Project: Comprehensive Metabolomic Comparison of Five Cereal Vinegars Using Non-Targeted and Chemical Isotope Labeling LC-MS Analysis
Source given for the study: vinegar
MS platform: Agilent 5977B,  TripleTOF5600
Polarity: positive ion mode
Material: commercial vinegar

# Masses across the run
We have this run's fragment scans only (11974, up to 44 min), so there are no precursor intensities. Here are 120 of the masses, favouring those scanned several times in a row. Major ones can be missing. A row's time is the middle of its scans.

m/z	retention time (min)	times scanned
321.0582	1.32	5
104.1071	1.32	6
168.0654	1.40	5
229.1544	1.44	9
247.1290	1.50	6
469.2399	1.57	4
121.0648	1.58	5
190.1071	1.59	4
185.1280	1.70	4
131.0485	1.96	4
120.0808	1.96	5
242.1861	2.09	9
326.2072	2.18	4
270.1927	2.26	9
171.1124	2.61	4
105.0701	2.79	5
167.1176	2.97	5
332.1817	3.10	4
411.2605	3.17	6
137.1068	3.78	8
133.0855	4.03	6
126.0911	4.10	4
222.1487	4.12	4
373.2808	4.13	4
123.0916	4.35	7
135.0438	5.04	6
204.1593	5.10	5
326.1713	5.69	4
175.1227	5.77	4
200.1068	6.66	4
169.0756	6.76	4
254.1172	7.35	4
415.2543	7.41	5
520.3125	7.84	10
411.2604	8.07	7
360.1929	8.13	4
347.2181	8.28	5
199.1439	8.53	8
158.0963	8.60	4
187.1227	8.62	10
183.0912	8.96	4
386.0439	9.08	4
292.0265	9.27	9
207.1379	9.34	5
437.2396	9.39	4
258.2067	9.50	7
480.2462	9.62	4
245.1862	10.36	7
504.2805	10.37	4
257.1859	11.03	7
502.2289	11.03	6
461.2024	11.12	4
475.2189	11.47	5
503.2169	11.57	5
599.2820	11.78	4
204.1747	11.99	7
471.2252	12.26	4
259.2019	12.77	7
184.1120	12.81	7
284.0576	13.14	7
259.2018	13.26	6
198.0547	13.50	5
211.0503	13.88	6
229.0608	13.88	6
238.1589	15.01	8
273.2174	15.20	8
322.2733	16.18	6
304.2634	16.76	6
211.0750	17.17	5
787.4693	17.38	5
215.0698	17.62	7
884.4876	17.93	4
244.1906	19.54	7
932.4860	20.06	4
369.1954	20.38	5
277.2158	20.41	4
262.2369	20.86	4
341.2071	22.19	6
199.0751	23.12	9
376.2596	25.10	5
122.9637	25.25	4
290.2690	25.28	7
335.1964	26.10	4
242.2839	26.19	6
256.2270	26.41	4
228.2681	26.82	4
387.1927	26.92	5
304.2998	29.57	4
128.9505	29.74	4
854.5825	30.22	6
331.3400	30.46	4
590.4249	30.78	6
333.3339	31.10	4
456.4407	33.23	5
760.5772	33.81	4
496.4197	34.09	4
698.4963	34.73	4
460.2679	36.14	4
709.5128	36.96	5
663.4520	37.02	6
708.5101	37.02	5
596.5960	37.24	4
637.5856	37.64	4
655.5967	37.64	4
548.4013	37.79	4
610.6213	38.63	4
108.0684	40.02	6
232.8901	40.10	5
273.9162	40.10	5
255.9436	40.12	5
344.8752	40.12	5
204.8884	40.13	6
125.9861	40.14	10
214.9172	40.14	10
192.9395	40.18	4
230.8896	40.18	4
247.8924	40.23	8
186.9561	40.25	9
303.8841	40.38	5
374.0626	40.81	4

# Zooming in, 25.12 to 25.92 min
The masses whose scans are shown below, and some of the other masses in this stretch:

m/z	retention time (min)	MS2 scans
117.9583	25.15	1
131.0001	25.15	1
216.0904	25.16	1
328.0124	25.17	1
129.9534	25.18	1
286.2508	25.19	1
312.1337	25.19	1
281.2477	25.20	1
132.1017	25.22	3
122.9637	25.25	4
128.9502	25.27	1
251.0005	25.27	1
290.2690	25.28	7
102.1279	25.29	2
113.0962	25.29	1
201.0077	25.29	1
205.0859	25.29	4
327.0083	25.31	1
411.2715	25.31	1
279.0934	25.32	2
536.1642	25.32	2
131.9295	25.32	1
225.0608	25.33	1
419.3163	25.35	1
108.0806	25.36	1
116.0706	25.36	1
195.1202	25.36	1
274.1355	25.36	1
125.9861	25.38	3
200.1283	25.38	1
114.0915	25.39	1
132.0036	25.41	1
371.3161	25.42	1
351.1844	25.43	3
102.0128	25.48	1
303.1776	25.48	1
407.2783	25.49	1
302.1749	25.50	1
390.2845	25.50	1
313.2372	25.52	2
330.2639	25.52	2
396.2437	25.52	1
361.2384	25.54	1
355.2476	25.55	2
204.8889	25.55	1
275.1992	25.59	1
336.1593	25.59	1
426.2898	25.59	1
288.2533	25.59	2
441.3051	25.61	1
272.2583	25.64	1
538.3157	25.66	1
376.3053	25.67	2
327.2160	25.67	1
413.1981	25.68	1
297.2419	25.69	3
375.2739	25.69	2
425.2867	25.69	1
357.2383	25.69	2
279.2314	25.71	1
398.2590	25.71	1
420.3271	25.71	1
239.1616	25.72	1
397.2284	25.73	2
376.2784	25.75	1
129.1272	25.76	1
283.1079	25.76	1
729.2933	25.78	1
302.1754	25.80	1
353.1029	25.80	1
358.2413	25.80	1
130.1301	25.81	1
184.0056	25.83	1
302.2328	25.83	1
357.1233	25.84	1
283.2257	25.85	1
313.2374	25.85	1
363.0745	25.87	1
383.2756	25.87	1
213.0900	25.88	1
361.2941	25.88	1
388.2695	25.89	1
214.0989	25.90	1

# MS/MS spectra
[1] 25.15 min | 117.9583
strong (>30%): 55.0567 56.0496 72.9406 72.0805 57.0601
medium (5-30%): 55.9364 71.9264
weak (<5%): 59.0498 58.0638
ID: Formula: undetermined. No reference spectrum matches.

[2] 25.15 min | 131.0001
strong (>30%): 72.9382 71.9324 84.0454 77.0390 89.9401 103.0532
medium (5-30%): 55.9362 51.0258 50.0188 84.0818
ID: Likely inorganic or metal-containing ion.

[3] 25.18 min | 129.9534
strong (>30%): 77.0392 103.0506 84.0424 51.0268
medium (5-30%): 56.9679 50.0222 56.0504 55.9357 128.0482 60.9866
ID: Formula: undetermined. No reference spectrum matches.

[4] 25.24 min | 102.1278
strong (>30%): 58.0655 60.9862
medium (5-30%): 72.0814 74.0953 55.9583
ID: C6H16N+; most likely C6H15N as [M+H]+. No structure assigned.
Fragment ions:
  72.0814 C4H10N+ loss of C2H6
  58.0655 C3H8N+ loss of C3H8
Possible structures (probability):
  Triethylamine, CCN(CC)CC as [M+H]+: 0.23
  diethyl(dimethyl)azanium, CC[N+](C)(C)CC as [M]+: 0.04
  something else: 0.73

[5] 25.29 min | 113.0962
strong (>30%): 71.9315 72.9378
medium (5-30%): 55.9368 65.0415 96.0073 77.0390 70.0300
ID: Likely inorganic or metal-containing ion.

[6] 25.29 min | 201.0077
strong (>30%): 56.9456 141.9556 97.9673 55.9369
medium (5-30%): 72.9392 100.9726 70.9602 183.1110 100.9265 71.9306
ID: Likely inorganic or metal-containing ion.

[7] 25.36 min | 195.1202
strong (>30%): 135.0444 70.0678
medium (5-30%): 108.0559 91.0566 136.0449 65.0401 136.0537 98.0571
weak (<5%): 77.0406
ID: The ion is C11H16NO2+. The selected precursor is its M+1 isotope peak.

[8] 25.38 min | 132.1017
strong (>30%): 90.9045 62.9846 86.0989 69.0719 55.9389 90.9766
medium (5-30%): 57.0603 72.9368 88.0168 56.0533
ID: The ion is C6H14NO2+. This scan alone may not settle the call. Much of the strong signal is not assigned to this ion.

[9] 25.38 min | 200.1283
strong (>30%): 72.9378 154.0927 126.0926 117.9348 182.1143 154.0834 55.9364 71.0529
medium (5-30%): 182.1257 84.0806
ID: By mass alone: 126.0926 C7H12NO+, 84.0806 C5H10N+. Commonly read as 84.0806 (lysine or pipecolate immonium), though other structures fit. Formula: undetermined. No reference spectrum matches.

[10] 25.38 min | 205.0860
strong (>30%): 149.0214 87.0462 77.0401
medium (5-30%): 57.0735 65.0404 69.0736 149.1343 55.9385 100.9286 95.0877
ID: Best ion formula, uncertain: C12H13O3+. This scan alone may not settle the call. Much of the strong signal is not assigned to this ion.

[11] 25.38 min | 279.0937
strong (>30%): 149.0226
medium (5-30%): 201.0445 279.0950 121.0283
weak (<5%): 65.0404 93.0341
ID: The ion is C18H16OP+. Much of the strong signal is not assigned to this ion.

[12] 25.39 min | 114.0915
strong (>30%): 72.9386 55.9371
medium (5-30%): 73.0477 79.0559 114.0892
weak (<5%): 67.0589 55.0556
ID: Best ion formula, uncertain: C6H12NO+. The call may need more than this one scan. Much of the strong signal is not assigned to this ion.

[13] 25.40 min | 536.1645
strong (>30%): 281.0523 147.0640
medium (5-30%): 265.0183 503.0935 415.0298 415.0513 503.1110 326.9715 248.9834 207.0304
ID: Likely siloxane background ion.

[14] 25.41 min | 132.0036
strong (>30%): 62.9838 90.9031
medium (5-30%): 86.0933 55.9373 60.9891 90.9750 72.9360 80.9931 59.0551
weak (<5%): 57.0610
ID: Likely inorganic or metal-containing ion.

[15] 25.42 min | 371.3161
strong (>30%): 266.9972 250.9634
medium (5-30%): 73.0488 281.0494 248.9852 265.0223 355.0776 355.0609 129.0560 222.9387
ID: Likely siloxane background ion.

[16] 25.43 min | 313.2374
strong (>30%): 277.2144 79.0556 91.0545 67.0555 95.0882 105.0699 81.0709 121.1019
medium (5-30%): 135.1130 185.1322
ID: Best ion formula, uncertain: C18H33O4+. This scan alone may not settle the call.

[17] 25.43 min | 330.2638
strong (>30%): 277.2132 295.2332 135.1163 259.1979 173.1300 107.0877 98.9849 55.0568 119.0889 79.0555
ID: The ion is C18H36NO4+. Much of the strong signal is not assigned to this ion.

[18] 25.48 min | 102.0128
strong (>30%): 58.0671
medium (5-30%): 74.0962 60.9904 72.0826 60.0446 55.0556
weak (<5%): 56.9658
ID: Formula: undetermined. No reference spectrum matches.

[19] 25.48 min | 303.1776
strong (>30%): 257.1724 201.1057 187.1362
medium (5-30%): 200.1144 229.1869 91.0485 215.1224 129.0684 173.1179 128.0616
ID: The ion is C18H24NO3+. The selected precursor is its M+1 isotope peak.

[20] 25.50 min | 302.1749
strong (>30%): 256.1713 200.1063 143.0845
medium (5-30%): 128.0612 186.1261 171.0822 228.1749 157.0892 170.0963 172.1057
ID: C18H24NO3+; most likely C18H23NO3 as [M+H]+. No structure assigned.
Fragment ions:
  256.1713 C17H22NO+ loss of CH2O2
  228.1749 C16H22N+ loss of C2H2O3
  200.1063 C13H14NO+ loss of C5H10O2
  170.0963 C12H12N+ loss of C6H12O3
  157.0892 C11H11N+•
  128.0612 C10H8+•

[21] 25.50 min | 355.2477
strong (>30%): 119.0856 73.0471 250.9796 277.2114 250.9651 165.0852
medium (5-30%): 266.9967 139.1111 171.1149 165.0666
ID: Best ion formula, uncertain: C20H35O5+. Much of the strong signal is not assigned to this ion.

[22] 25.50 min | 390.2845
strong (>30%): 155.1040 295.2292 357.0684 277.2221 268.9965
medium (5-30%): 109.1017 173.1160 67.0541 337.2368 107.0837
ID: Best ion formula, uncertain: C20H40NO6+. Another ion of the same compound would help confirm this. Much of the strong signal is not assigned to this ion.

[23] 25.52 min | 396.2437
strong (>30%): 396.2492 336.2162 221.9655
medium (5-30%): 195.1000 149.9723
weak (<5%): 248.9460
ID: Best ion formula, uncertain: C20H36NaO6+. The selected precursor is its M+1 isotope peak.

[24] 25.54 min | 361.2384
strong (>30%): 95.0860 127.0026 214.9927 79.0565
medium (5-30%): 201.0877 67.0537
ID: By mass alone: 127.0026 C5H3O4+, 95.0860 C7H11+, 67.0537 C5H7+. Formula: undetermined. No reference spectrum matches.

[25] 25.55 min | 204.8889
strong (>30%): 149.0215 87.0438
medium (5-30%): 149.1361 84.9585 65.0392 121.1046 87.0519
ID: Formula: undetermined. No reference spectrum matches.

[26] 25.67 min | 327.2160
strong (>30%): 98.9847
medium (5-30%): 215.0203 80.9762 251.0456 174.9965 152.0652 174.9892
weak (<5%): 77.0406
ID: Best ion formula, uncertain: C18H31O5+. The call may need more than this one scan. Much of the strong signal is not assigned to this ion.

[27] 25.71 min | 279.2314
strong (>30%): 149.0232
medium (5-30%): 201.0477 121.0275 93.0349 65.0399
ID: Best ion formula, uncertain: C18H31O2+. The call may need more than this one scan. Much of the strong signal is not assigned to this ion.

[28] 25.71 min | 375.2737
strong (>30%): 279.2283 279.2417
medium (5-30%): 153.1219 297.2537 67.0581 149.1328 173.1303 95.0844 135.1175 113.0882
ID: By mass alone: 149.1328 C11H17+, 135.1175 C10H15+. Formula: undetermined. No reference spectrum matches.

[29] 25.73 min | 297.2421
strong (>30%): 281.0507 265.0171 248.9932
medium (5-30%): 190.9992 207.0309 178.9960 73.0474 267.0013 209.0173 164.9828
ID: Likely siloxane background ion.

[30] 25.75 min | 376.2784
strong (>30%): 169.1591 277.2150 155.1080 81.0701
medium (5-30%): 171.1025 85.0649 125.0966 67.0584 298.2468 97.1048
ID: By mass alone: 171.1025 C9H15O3+, 155.1080 C9H15O2+, 81.0701 C6H9+. Formula: undetermined. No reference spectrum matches.

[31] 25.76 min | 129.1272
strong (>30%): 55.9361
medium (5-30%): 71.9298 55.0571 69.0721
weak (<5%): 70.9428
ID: C8H17O+; most likely C8H16O as [M+H]+. No structure assigned. Much of the strong signal is not assigned to this ion.

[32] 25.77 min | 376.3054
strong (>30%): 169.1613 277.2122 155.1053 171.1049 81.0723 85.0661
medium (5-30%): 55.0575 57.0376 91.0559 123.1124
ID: Best ion formula, uncertain: C20H42NO5+. The call may need more than this one scan. Much of the strong signal is not assigned to this ion.

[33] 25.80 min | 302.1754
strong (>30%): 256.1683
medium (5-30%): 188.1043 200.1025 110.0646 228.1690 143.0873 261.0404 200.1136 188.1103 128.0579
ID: Candidate ion formulas, none certain: C18H24NO3+ 0.20. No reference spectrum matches.

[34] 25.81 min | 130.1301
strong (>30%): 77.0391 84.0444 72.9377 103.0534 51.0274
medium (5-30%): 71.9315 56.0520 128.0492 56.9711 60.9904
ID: Formula: undetermined. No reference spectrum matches.

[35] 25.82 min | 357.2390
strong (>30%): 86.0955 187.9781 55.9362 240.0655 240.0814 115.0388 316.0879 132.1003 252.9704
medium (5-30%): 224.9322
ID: By mass alone: 115.0388 C5H7O3+, 86.0955 C5H12N+. Commonly read as 86.0955 (leucine or isoleucine immonium), though other structures fit. Formula: undetermined. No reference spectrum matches.

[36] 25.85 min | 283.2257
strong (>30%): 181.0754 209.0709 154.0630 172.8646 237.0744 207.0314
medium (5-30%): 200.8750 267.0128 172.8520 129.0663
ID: Formula: undetermined. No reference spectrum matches.

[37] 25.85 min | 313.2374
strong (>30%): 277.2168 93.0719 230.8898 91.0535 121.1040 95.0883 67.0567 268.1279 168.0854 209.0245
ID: The ion is C18H33O4+. Much of the strong signal is not assigned to this ion.

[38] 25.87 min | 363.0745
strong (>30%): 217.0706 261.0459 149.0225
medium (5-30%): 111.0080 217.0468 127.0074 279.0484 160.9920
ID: By mass alone: 111.0080 C5H3O3+. Candidate ion formulas, none certain: C14H21O7P2+ 0.15. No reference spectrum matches.

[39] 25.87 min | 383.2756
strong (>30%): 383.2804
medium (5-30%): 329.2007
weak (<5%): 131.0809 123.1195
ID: Best ion formula, uncertain: C20H40NaO5+. Another ion of the same compound would help confirm this.

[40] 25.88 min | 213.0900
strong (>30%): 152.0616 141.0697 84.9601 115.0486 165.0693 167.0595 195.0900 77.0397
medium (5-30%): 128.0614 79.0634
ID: The ion is C14H13O2+. Much of the strong signal is not assigned to this ion.

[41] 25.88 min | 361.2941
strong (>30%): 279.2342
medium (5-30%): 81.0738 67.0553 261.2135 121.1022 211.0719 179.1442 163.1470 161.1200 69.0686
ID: Best ion formula, uncertain: C20H41O5+.
Fragment ions:
  279.2342 C18H31O2+
  179.1442 C12H19O+
  121.1022 C9H13+
  67.0553 C5H7+
Possible structures for C20H40O5 [M+H]+ (probability):
  ethyl 9,10,18-trihydroxyoctadecanoate, CCOC(=O)CCCCCCCC(O)C(O)CCCCCCCCO: 0.18
  12-ethoxy-9,13-dihydroxyoctadecanoic acid, CCCCCC(O)C(CCC(O)CCCCCCCC(=O)O)OCC: 0.18
  1-hydroxybutan-2-yl 9,16-dihydroxyhexadecanoate, CCC(CO)OC(=O)CCCCCCCC(O)CCCCCCCO: 0.08
  2-hydroxybutyl 9,16-dihydroxyhexadecanoate, CCC(O)COC(=O)CCCCCCCC(O)CCCCCCCO: 0.05
  something else: 0.51

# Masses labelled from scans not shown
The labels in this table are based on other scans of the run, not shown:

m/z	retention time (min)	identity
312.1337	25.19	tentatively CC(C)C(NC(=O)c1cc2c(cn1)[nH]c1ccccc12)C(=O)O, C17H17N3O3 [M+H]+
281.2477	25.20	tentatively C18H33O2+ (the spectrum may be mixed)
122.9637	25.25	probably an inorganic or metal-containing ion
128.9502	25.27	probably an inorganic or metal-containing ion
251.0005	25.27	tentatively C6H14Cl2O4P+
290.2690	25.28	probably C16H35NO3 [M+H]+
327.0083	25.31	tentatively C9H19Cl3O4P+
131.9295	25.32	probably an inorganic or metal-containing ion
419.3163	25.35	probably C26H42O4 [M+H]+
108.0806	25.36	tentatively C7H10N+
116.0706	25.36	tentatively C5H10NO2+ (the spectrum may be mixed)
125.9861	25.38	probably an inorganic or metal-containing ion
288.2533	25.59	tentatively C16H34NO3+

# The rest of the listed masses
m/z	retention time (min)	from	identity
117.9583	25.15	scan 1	unlabelled
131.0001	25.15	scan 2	probably an inorganic or metal-containing ion
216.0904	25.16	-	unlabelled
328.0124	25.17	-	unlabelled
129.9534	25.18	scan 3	unlabelled
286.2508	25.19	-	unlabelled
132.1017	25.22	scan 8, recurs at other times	probably C6H14NO2+ (the spectrum may be mixed) (perhaps background, or a peak's tail)
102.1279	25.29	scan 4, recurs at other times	probably C6H15N [M+H]+ (perhaps background, or a peak's tail)
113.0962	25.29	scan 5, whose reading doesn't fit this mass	unlabelled
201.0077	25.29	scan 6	probably an inorganic or metal-containing ion
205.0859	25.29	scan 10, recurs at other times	tentatively C12H13O3+ (the spectrum may be mixed) (perhaps background, or a peak's tail)
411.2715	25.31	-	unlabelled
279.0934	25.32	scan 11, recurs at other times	probably C18H16OP+ (the spectrum may be mixed) (perhaps background, or a peak's tail)
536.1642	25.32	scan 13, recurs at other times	probably a siloxane background ion (perhaps background, or a peak's tail)
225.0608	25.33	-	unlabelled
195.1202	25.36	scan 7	perhaps an isotope peak of C11H16NO2+
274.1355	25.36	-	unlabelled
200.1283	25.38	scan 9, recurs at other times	unlabelled (perhaps background, or a peak's tail)
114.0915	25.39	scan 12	tentatively C6H12NO+ (the spectrum may be mixed)
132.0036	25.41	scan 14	probably an inorganic or metal-containing ion
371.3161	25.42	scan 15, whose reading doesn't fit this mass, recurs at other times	unlabelled (perhaps background, or a peak's tail)
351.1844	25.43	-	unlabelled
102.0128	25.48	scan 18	unlabelled
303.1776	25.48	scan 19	perhaps an isotope peak of C18H24NO3+
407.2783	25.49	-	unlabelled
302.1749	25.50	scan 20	probably C18H23NO3 [M+H]+
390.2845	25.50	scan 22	tentatively C20H40NO6+ (the spectrum may be mixed)
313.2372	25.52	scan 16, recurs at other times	tentatively C18H33O4+ (perhaps background, or a peak's tail)
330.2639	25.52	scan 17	probably C18H36NO4+ (the spectrum may be mixed)
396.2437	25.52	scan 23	perhaps an isotope peak of C20H36NaO6+
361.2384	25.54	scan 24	unlabelled
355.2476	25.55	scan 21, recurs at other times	tentatively C20H35O5+ (the spectrum may be mixed) (perhaps background, or a peak's tail)
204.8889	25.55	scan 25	unlabelled
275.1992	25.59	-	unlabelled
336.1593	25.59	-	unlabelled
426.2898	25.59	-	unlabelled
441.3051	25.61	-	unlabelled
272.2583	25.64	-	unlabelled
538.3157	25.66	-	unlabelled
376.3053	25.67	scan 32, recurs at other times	tentatively C20H42NO5+ (the spectrum may be mixed) (perhaps background, or a peak's tail)
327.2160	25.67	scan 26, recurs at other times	tentatively C18H31O5+ (the spectrum may be mixed) (perhaps background, or a peak's tail)
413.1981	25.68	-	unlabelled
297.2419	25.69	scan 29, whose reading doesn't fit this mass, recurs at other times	unlabelled (perhaps background, or a peak's tail)
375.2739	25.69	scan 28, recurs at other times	unlabelled (perhaps background, or a peak's tail)
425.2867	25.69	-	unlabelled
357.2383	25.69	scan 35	unlabelled
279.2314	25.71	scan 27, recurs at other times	tentatively C18H31O2+ (the spectrum may be mixed) (perhaps background, or a peak's tail)
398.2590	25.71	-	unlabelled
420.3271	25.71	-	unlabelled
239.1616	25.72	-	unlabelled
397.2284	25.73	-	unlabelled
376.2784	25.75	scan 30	unlabelled
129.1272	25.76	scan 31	probably C8H16O [M+H]+ (the spectrum may be mixed)
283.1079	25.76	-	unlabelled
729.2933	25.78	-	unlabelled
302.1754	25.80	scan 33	unlabelled
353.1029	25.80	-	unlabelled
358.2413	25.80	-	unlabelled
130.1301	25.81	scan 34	unlabelled
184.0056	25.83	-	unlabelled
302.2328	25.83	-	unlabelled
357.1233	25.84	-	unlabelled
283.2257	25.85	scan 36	unlabelled
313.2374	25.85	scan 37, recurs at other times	probably C18H33O4+ (the spectrum may be mixed) (perhaps background, or a peak's tail)
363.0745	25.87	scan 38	unlabelled
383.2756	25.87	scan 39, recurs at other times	tentatively C20H40NaO5+ (perhaps background, or a peak's tail)
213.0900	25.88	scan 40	probably C14H13O2+ (the spectrum may be mixed)
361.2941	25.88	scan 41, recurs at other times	tentatively C20H41O5+ (perhaps background, or a peak's tail)
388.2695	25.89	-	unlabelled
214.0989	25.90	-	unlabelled